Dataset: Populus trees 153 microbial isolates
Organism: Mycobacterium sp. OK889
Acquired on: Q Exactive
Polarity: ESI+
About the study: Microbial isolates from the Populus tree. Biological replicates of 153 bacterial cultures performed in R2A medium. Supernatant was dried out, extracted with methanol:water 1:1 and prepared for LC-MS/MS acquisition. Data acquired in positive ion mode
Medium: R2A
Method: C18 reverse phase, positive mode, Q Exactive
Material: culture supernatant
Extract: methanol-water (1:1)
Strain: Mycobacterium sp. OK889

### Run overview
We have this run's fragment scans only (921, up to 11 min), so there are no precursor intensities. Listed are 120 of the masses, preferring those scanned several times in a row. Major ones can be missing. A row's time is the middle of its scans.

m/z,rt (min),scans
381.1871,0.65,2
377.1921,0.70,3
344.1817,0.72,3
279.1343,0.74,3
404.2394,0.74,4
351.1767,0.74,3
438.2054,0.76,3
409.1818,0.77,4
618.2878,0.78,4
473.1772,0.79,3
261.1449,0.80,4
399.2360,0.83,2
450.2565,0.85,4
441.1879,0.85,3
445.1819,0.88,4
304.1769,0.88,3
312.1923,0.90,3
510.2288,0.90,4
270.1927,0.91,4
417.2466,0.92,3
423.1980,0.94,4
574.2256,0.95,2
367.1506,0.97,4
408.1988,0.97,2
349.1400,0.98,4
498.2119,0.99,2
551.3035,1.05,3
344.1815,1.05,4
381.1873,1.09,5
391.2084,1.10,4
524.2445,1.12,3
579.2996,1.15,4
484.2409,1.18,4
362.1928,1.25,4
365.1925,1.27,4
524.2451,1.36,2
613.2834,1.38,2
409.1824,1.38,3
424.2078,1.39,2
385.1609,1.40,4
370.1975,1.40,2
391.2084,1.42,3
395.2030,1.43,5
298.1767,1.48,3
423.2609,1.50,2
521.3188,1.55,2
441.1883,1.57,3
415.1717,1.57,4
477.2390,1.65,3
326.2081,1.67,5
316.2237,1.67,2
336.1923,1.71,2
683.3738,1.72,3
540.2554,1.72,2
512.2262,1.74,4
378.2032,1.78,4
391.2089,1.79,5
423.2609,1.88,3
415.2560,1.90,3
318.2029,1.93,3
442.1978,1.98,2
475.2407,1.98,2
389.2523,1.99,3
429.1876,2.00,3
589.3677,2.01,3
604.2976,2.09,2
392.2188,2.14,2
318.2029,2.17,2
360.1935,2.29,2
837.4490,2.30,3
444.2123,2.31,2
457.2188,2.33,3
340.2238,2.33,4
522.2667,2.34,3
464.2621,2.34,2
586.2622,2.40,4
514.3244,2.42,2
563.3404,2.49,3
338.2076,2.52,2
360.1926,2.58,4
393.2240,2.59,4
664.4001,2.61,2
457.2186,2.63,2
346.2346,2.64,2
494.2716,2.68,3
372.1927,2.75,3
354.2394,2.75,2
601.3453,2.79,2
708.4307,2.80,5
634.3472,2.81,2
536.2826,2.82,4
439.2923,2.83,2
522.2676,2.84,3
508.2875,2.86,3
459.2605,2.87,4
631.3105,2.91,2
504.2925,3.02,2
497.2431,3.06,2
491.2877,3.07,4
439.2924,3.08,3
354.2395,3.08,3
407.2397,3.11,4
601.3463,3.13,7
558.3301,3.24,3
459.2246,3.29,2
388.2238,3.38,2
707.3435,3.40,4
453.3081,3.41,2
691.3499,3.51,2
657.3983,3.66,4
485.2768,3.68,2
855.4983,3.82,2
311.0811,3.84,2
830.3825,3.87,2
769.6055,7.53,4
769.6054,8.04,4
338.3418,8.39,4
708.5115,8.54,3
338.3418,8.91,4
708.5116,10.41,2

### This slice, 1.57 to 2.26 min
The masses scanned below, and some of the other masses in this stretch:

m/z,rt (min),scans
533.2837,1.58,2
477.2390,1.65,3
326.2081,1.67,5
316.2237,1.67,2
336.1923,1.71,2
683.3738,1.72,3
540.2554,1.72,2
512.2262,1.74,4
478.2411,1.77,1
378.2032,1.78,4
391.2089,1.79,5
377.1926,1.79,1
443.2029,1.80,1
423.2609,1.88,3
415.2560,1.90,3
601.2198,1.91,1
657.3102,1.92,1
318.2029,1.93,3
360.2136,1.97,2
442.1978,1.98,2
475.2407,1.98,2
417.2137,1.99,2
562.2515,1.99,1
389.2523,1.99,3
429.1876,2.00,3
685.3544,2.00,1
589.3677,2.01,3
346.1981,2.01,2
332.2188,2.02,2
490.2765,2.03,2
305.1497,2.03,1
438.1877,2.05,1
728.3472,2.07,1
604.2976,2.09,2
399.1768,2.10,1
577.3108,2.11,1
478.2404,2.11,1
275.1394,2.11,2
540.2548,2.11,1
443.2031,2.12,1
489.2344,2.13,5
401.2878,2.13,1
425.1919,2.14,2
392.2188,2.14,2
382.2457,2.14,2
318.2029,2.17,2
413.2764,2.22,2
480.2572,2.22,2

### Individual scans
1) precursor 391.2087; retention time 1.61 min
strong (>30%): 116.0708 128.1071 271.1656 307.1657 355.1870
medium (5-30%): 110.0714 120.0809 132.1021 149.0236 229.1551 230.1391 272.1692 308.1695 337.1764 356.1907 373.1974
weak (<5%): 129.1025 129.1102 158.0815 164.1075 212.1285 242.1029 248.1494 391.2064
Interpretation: Tentative composition C17H31N2O8+. A better scan would help confirm this. Estimated probability 0.75.
Peaks: 116.0708: C5H10NO2+; 128.1071: C7H14NO+; 129.1025: C6H13N2O+; 132.1021: C6H14NO2+; 149.0236: C8H5O3+; 229.1551: C11H21N2O3+; 230.1391: C11H20NO4+; 271.1656: C13H23N2O4+; 307.1657: C16H23N2O4+; 337.1764: C17H25N2O5+ (loss of 3 H2O); 355.1870: C17H27N2O6+ (loss of 2 H2O); 373.1974: C17H29N2O7+ (loss of H2O); 391.2064: precursor

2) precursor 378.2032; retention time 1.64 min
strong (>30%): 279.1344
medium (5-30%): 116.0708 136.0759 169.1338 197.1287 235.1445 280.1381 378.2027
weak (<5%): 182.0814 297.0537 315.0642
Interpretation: [M+H]+ of C19H27N3O5; a weak lead is Val-Pro-Tyr, CC(C)C(N)C(=O)N1CCCC1C(=O)NC(Cc1ccc(O)cc1)C(=O)O or something close to it. Estimated probability 0.63. Likely class: Carboxylic acids and derivatives.
Peaks: 116.0708: C5H10NO2+; 169.1338: C9H17N2O+; 197.1287: C10H17N2O2+; 235.1445: C13H19N2O2+; 279.1344: C14H19N2O4+ (loss of C5H9NO); 378.2027: precursor

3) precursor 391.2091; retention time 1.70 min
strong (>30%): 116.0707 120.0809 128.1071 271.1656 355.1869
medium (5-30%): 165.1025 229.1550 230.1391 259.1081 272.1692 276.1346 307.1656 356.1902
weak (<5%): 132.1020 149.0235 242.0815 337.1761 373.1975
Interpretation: Likely formula C17H30N2O8 ([M+H]+, ion C17H31N2O8+). Estimated probability 0.82. Likely class: Carboxylic acids and derivatives. A better scan would help confirm this.
Peaks: 116.0707: C5H10NO2+; 128.1071: C7H14NO+; 165.1025: C9H13N2O+; 229.1550: C11H21N2O3+; 230.1391: C11H20NO4+; 259.1081: C14H15N2O3+; 271.1656: C13H23N2O4+; 307.1656: C16H23N2O4+; 355.1869: C17H27N2O6+ (loss of 2 H2O); 373.1975: C17H29N2O7+ (loss of H2O)

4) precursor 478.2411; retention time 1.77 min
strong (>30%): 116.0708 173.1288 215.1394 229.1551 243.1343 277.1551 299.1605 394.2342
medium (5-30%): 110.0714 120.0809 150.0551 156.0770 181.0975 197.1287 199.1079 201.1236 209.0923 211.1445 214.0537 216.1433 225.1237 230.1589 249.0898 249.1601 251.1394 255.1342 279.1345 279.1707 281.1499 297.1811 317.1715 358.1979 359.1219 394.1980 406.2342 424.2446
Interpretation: By mass alone: 173.1288 C8H17N2O2+, 156.0770 C6H10N3O2+, 116.0708 C5H10NO2+, 110.0714 C5H8N3+.

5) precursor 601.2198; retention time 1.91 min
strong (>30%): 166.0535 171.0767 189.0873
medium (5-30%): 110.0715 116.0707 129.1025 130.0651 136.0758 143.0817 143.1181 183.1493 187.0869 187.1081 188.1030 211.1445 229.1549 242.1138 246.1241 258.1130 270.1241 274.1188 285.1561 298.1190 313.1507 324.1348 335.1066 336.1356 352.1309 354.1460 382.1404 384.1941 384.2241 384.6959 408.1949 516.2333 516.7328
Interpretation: By mass alone: 171.0767 C7H11N2O3+, 143.1181 C7H15N2O+, 143.0817 C6H11N2O2+, 130.0651 C9H8N+, 129.1025 C6H13N2O+, 116.0707 C5H10NO2+, 110.0715 C5H8N3+.

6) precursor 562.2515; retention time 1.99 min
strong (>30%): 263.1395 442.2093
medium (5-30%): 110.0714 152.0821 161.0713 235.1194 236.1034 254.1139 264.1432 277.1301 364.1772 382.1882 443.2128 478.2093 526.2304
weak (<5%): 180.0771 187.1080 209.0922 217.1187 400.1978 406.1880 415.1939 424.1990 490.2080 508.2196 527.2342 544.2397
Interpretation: Likely formula C26H35N5O9 ([M+H]+, ion C26H36N5O9+). Estimated probability 1.00. Likely class: Carboxylic acids and derivatives.
Peaks: 110.0714: C5H8N3+; 152.0821: C7H10N3O+; 161.0713: C9H9N2O+; 235.1194: C11H15N4O2+; 236.1034: C11H14N3O3+; 254.1139: C11H16N3O4+; 263.1395: C14H19N2O3+; 277.1301: C13H17N4O3+; 382.1882: C20H24N5O3+; 400.1978: C20H26N5O4+; 424.1990: C22H26N5O4+; 508.2196: C26H30N5O6+ (loss of 3 H2O); 526.2304: C26H32N5O7+ (loss of 2 H2O); 544.2397: C26H34N5O8+ (loss of H2O)

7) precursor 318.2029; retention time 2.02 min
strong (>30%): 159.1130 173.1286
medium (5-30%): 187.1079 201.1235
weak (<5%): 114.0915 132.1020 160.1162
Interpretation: Likely formula C14H27N3O5 ([M+H]+, ion C14H28N3O5+). Estimated probability 1.00. Likely class: Carboxylic acids and derivatives.
Chance of each structure for C14H27N3O5 [M+H]+: Ser-Val-Leu, CC(C)CC(NC(=O)C(NC(=O)C(N)CO)C(C)C)C(=O)O: 0.25; Ser-Val-Ile, CCC(C)C(NC(=O)C(NC(=O)C(N)CO)C(C)C)C(=O)O: 0.12; other: 0.63
Peaks: 132.1020: C6H14NO2+; 159.1130: C7H15N2O2+; 173.1286: C8H17N2O2+; 187.1079: C8H15N2O3+; 201.1235: C9H17N2O3+

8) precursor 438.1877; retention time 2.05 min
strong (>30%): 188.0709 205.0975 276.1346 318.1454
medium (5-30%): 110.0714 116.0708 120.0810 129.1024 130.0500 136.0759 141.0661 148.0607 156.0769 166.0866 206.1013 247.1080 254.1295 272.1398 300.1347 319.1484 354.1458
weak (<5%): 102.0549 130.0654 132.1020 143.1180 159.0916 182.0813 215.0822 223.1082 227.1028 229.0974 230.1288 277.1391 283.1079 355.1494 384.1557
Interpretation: Tentative composition C20H28N3O8+. A better scan would help confirm this. Estimated probability 0.67.
Peaks: 102.0549: C4H8NO2+; 110.0714: C5H8N3+; 116.0708: C5H10NO2+; 129.1024: C6H13N2O+; 130.0500: C5H8NO3+; 130.0654: C9H8N+; 141.0661: C6H9N2O2+; 148.0607: C5H10NO4+; 156.0769: C6H10N3O2+; 166.0866: C9H12NO2+; 188.0709: C11H10NO2+; 205.0975: C11H13N2O2+; 215.0822: C12H11N2O2+; 223.1082: C11H15N2O3+; 227.1028: C10H15N2O4+; 229.0974: C13H13N2O2+; 247.1080: C13H15N2O3+; 254.1295: C15H16N3O+; 272.1398: C15H18N3O2+; 276.1346: C14H18N3O3+; 300.1347: C16H18N3O3+; 318.1454: C16H20N3O4+; 354.1458: C19H20N3O4+

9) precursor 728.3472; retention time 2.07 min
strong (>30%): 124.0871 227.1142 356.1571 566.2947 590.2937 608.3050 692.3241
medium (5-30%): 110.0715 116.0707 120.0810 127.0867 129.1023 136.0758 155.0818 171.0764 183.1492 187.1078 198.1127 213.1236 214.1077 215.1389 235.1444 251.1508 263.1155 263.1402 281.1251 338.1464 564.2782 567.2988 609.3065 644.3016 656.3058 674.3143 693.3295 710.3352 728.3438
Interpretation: Ion C38H44F2N9O4+; neutral C38H43F2N9O4, RDBE 21; structure open.
Peaks: 110.0715: C5H8N3+; 116.0707: C5H10NO2+; 124.0871: C6H10N3+; 127.0867: C6H11N2O+; 129.1023: C6H13N2O+; 171.0764: C7H11N2O3+; 183.1492: C10H19N2O+; 187.1078: C8H15N2O3+; 198.1127: C10H16NO3+; 213.1236: C10H17N2O3+; 214.1077: C10H16NO4+; 215.1389: C10H19N2O3+; 235.1444: C13H19N2O2+; 263.1155: C9H16FN4O4+; 692.3241: C38H41FN8O4+•; 710.3352: C38H42F2N9O3+ (loss of H2O); 728.3438: precursor

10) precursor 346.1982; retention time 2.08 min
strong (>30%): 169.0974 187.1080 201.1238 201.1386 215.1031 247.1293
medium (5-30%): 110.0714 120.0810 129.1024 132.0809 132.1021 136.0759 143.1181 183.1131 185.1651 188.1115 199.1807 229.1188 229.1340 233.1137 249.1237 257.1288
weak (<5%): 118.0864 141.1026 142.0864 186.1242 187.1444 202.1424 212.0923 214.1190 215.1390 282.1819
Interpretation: [M+H]+ of C15H27N3O6; a weak lead is Ile-Asp-Val, CCC(C)C(N)C(=O)NC(CC(=O)O)C(=O)NC(C(=O)O)C(C)C or something close to it. Estimated probability 0.51. Likely class: Polypeptides.
Peaks: 110.0714: C5H8N3+; 118.0864: C5H12NO2+; 129.1024: C6H13N2O+; 132.0809: C9H10N+; 132.1021: C6H14NO2+; 143.1181: C7H15N2O+; 169.0974: C8H13N2O2+; 183.1131: C9H15N2O2+; 185.1651: C10H21N2O+; 187.1080: C8H15N2O3+; 187.1444: C9H19N2O2+; 199.1807: C11H23N2O+; 201.1238: C9H17N2O3+; 201.1386: C13H17N2+; 212.0923: C10H14NO4+; 215.1031: C9H15N2O4+; 229.1188: C10H17N2O4+; 229.1340: C14H17N2O+; 233.1137: C9H17N2O5+; 247.1293: C10H19N2O5+ (loss of C5H9NO); 249.1237: C13H17N2O3+; 257.1288: C15H17N2O2+

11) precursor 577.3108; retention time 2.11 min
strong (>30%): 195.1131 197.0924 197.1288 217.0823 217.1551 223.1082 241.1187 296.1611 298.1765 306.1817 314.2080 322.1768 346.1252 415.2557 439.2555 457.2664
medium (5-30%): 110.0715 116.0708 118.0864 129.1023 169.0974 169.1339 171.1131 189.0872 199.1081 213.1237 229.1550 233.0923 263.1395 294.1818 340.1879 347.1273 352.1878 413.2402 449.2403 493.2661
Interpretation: By mass alone: 171.1131 C8H15N2O2+, 169.1339 C9H17N2O+, 169.0974 C8H13N2O2+, 129.1023 C6H13N2O+, 118.0864 C5H12NO2+, 116.0708 C5H10NO2+, 110.0715 C5H8N3+.

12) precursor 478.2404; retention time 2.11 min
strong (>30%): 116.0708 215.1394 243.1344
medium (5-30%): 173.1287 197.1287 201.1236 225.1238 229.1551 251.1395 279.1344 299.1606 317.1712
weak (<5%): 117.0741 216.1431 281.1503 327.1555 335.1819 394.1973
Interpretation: Likely formula C20H35N3O10 ([M+H]+, ion C20H36N3O10+). Estimated probability 0.87.
Peaks: 116.0708: C5H10NO2+; 173.1287: C8H17N2O2+; 197.1287: C10H17N2O2+; 201.1236: C9H17N2O3+; 215.1394: C10H19N2O3+; 225.1238: C11H17N2O3+; 229.1551: C11H21N2O3+; 243.1344: C11H19N2O4+; 251.1395: C13H19N2O3+; 281.1503: C14H21N2O4+; 299.1606: C14H23N2O5+; 317.1712: C14H25N2O6+

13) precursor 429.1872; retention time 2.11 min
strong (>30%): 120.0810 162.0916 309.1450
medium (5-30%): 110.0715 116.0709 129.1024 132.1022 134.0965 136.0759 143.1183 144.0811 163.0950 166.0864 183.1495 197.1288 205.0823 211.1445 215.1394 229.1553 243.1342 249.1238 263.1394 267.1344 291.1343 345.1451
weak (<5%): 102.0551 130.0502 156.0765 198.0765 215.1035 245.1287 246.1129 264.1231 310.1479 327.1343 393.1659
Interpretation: Likely formula C19H28N2O9 ([M+H]+, ion C19H29N2O9+). A better scan would help confirm this. Estimated probability 0.77.
Peaks: 102.0551: C4H8NO2+; 116.0709: C5H10NO2+; 129.1024: C6H13N2O+; 130.0502: C5H8NO3+; 132.1022: C6H14NO2+; 134.0965: C9H12N+; 143.1183: C7H15N2O+; 144.0811: C10H10N+; 162.0916: C10H12NO+; 166.0864: C9H12NO2+; 183.1495: C10H19N2O+; 197.1288: C10H17N2O2+; 205.0823: C7H13N2O5+; 211.1445: C11H19N2O2+; 215.1394: C10H19N2O3+; 229.1553: C11H21N2O3+; 243.1342: C11H19N2O4+; 249.1238: C13H17N2O3+; 263.1394: C14H19N2O3+; 267.1344: C13H19N2O4+; 291.1343: C15H19N2O4+; 309.1450: C15H21N2O5+; 345.1451: C18H21N2O5+

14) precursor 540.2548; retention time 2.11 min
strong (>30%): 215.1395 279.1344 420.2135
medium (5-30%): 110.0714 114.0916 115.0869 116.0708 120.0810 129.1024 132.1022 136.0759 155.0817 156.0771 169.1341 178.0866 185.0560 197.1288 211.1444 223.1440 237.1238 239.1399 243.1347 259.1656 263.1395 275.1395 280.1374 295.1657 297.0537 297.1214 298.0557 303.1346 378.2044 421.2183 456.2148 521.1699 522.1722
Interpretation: Likely formula C25H37N3O10 ([M+H]+, ion C25H38N3O10+). Estimated probability 0.82.
Peaks: 110.0714: C5H8N3+; 114.0916: C6H12NO+; 115.0869: C5H11N2O+; 116.0708: C5H10NO2+; 129.1024: C6H13N2O+; 132.1022: C6H14NO2+; 155.0817: C7H11N2O2+; 156.0771: C6H10N3O2+; 169.1341: C9H17N2O+; 178.0866: C10H12NO2+; 185.0560: C7H9N2O4+; 197.1288: C10H17N2O2+; 211.1444: C11H19N2O2+; 215.1395: C10H19N2O3+; 223.1440: C12H19N2O2+; 237.1238: C12H17N2O3+; 239.1399: C12H19N2O3+; 243.1347: C11H19N2O4+; 259.1656: C12H23N2O4+; 263.1395: C14H19N2O3+; 275.1395: C15H19N2O3+; 279.1344: C14H19N2O4+; 295.1657: C15H23N2O4+; 303.1346: C16H19N2O4+; 420.2135: C21H30N3O6+; 456.2148: C24H30N3O6+

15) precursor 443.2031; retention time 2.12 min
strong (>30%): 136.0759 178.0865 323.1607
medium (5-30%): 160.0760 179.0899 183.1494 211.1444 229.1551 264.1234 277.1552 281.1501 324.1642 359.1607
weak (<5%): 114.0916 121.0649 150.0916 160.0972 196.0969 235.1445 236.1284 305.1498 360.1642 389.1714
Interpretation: Likely formula C20H30N2O9 ([M+H]+, ion C20H31N2O9+). Estimated probability 0.88.
Peaks: 114.0916: C6H12NO+; 121.0649: C8H9O+; 160.0760: C10H10NO+; 178.0865: C10H12NO2+; 183.1494: C10H19N2O+; 211.1444: C11H19N2O2+; 229.1551: C11H21N2O3+; 235.1445: C13H19N2O2+; 264.1234: C14H18NO4+; 277.1552: C15H21N2O3+; 281.1501: C14H21N2O4+; 305.1498: C16H21N2O4+; 323.1607: C16H23N2O5+; 359.1607: C19H23N2O5+

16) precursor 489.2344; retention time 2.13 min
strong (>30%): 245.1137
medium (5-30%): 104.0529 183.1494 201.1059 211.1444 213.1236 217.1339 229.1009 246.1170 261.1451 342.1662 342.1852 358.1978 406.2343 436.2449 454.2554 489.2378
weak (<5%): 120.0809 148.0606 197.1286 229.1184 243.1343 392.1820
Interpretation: Tentative composition C24H33N4O7+. Estimated probability 0.70.
Peaks: 148.0606: C5H10NO4+; 183.1494: C10H19N2O+; 211.1444: C11H19N2O2+; 213.1236: C10H17N2O3+; 217.1339: C13H17N2O+; 229.1009: C18H13+; 229.1184: C10H17N2O4+; 245.1137: C10H17N2O5+; 261.1451: C11H21N2O5+; 342.1662: C15H24N3O6+; 342.1852: C22H22N4+•; 358.1978: C16H28N3O6+; 406.2343: C21H32N3O5+ (loss of C3HNO2); 489.2378: precursor

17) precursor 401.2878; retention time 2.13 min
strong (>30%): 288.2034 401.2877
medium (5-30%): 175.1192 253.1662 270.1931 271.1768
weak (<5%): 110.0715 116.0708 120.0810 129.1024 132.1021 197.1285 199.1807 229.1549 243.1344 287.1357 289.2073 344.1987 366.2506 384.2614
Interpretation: Likely leucylisoleucylarginine, CCC(C)C(NC(=O)C(N)CC(C)C)C(=O)NC(CCCN=C(N)N)C(=O)O or a close isomer (C18H36N6O4, [M+H]+). Estimated probability 0.73. Likely class: Polypeptides.
Peaks: 110.0715: C5H8N3+; 116.0708: C5H10NO2+; 129.1024: C6H13N2O+; 132.1021: C6H14NO2+; 175.1192: C6H15N4O2+; 197.1285: C10H17N2O2+; 229.1549: C11H21N2O3+; 243.1344: C11H19N2O4+; 253.1662: C12H21N4O2+; 270.1931: C12H24N5O2+; 271.1768: C12H23N4O3+; 288.2034: C12H26N5O3+; 366.2506: C18H32N5O3+ (loss of H2O + NH3); 384.2614: C18H34N5O4+ (loss of NH3); 401.2877: precursor

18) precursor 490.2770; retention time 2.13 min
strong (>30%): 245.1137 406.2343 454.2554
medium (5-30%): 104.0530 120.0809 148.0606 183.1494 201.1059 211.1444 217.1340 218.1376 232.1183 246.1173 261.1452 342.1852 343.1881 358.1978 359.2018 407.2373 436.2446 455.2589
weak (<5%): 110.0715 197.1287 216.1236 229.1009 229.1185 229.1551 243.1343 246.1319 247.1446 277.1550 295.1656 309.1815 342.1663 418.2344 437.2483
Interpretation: Losses from the precursor: 2 H2O to 454.2554, 3 H2O to 436.2446. By mass alone: 148.0606 C5H10NO4+.

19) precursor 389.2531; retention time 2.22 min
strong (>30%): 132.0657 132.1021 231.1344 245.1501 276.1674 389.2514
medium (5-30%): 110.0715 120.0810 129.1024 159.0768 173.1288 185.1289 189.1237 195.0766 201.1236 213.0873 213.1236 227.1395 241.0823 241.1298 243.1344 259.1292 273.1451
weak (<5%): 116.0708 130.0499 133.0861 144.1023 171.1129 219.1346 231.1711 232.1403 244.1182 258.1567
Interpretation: Likely formula C16H32N6O5 ([M+H]+, ion C16H33N6O5+). Estimated probability 0.87.
Peaks: 110.0715: C5H8N3+; 116.0708: C5H10NO2+; 129.1024: C6H13N2O+; 132.0657: C5H10NO3+; 132.1021: C6H14NO2+; 133.0861: C6H13O3+; 144.1023: C7H14NO2+; 159.0768: C6H11N2O3+; 173.1288: C8H17N2O2+; 185.1289: C9H17N2O2+; 189.1237: C8H17N2O3+; 195.0766: C9H11N2O3+; 201.1236: C9H17N2O3+; 213.0873: C9H13N2O4+; 213.1236: C10H17N2O3+; 227.1395: C11H19N2O3+; 231.1344: C10H19N2O4+; 231.1711: C11H23N2O3+; 241.1298: C10H17N4O3+; 243.1344: C11H19N2O4+; 245.1501: C11H21N2O4+; 259.1292: C11H19N2O5+; 276.1674: C10H22N5O4+; 389.2514: precursor

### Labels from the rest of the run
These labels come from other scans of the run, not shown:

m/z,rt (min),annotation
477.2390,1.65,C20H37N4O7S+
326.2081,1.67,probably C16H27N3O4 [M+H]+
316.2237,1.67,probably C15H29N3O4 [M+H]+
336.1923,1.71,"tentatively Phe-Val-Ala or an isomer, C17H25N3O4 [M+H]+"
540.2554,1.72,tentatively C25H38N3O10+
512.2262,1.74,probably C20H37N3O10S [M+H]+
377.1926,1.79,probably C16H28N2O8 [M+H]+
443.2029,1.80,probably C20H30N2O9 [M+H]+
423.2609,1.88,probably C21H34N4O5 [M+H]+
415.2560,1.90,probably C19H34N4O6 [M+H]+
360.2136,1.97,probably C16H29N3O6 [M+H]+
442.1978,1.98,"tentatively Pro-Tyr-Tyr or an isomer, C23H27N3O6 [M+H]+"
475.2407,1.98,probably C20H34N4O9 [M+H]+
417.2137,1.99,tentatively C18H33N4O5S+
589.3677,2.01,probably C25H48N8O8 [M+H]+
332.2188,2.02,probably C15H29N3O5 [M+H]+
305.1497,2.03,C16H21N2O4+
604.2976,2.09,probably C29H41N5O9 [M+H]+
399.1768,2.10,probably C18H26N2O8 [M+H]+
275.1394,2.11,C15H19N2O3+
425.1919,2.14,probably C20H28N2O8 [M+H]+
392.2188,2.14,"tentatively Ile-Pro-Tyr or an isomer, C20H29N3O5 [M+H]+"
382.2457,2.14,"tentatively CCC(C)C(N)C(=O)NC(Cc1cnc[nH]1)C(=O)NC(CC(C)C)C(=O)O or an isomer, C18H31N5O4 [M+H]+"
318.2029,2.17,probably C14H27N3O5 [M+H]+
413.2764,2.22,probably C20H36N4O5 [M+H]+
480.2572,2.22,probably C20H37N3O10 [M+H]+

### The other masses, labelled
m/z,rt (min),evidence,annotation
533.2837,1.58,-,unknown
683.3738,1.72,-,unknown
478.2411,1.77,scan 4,unknown
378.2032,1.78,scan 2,"tentatively Val-Pro-Tyr or an isomer, C19H27N3O5 [M+H]+"
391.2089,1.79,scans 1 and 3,probably C17H30N2O8 [M+H]+
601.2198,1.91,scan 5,unknown
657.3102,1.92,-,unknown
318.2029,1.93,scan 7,probably C14H27N3O5 [M+H]+
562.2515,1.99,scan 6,probably C26H35N5O9 [M+H]+
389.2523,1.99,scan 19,probably C16H32N6O5 [M+H]+
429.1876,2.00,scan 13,probably C19H28N2O9 [M+H]+
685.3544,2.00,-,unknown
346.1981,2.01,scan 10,"tentatively Ile-Asp-Val or an isomer, C15H27N3O6 [M+H]+"
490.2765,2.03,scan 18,unknown
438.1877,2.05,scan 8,tentatively C20H28N3O8+
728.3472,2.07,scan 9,C38H44F2N9O4+
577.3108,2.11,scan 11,unknown
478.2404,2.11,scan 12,probably C20H35N3O10 [M+H]+
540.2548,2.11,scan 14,probably C25H37N3O10 [M+H]+
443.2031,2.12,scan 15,probably C20H30N2O9 [M+H]+
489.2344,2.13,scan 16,tentatively C24H33N4O7+
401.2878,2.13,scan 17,"likely leucylisoleucylarginine or an isomer, C18H36N6O4 [M+H]+"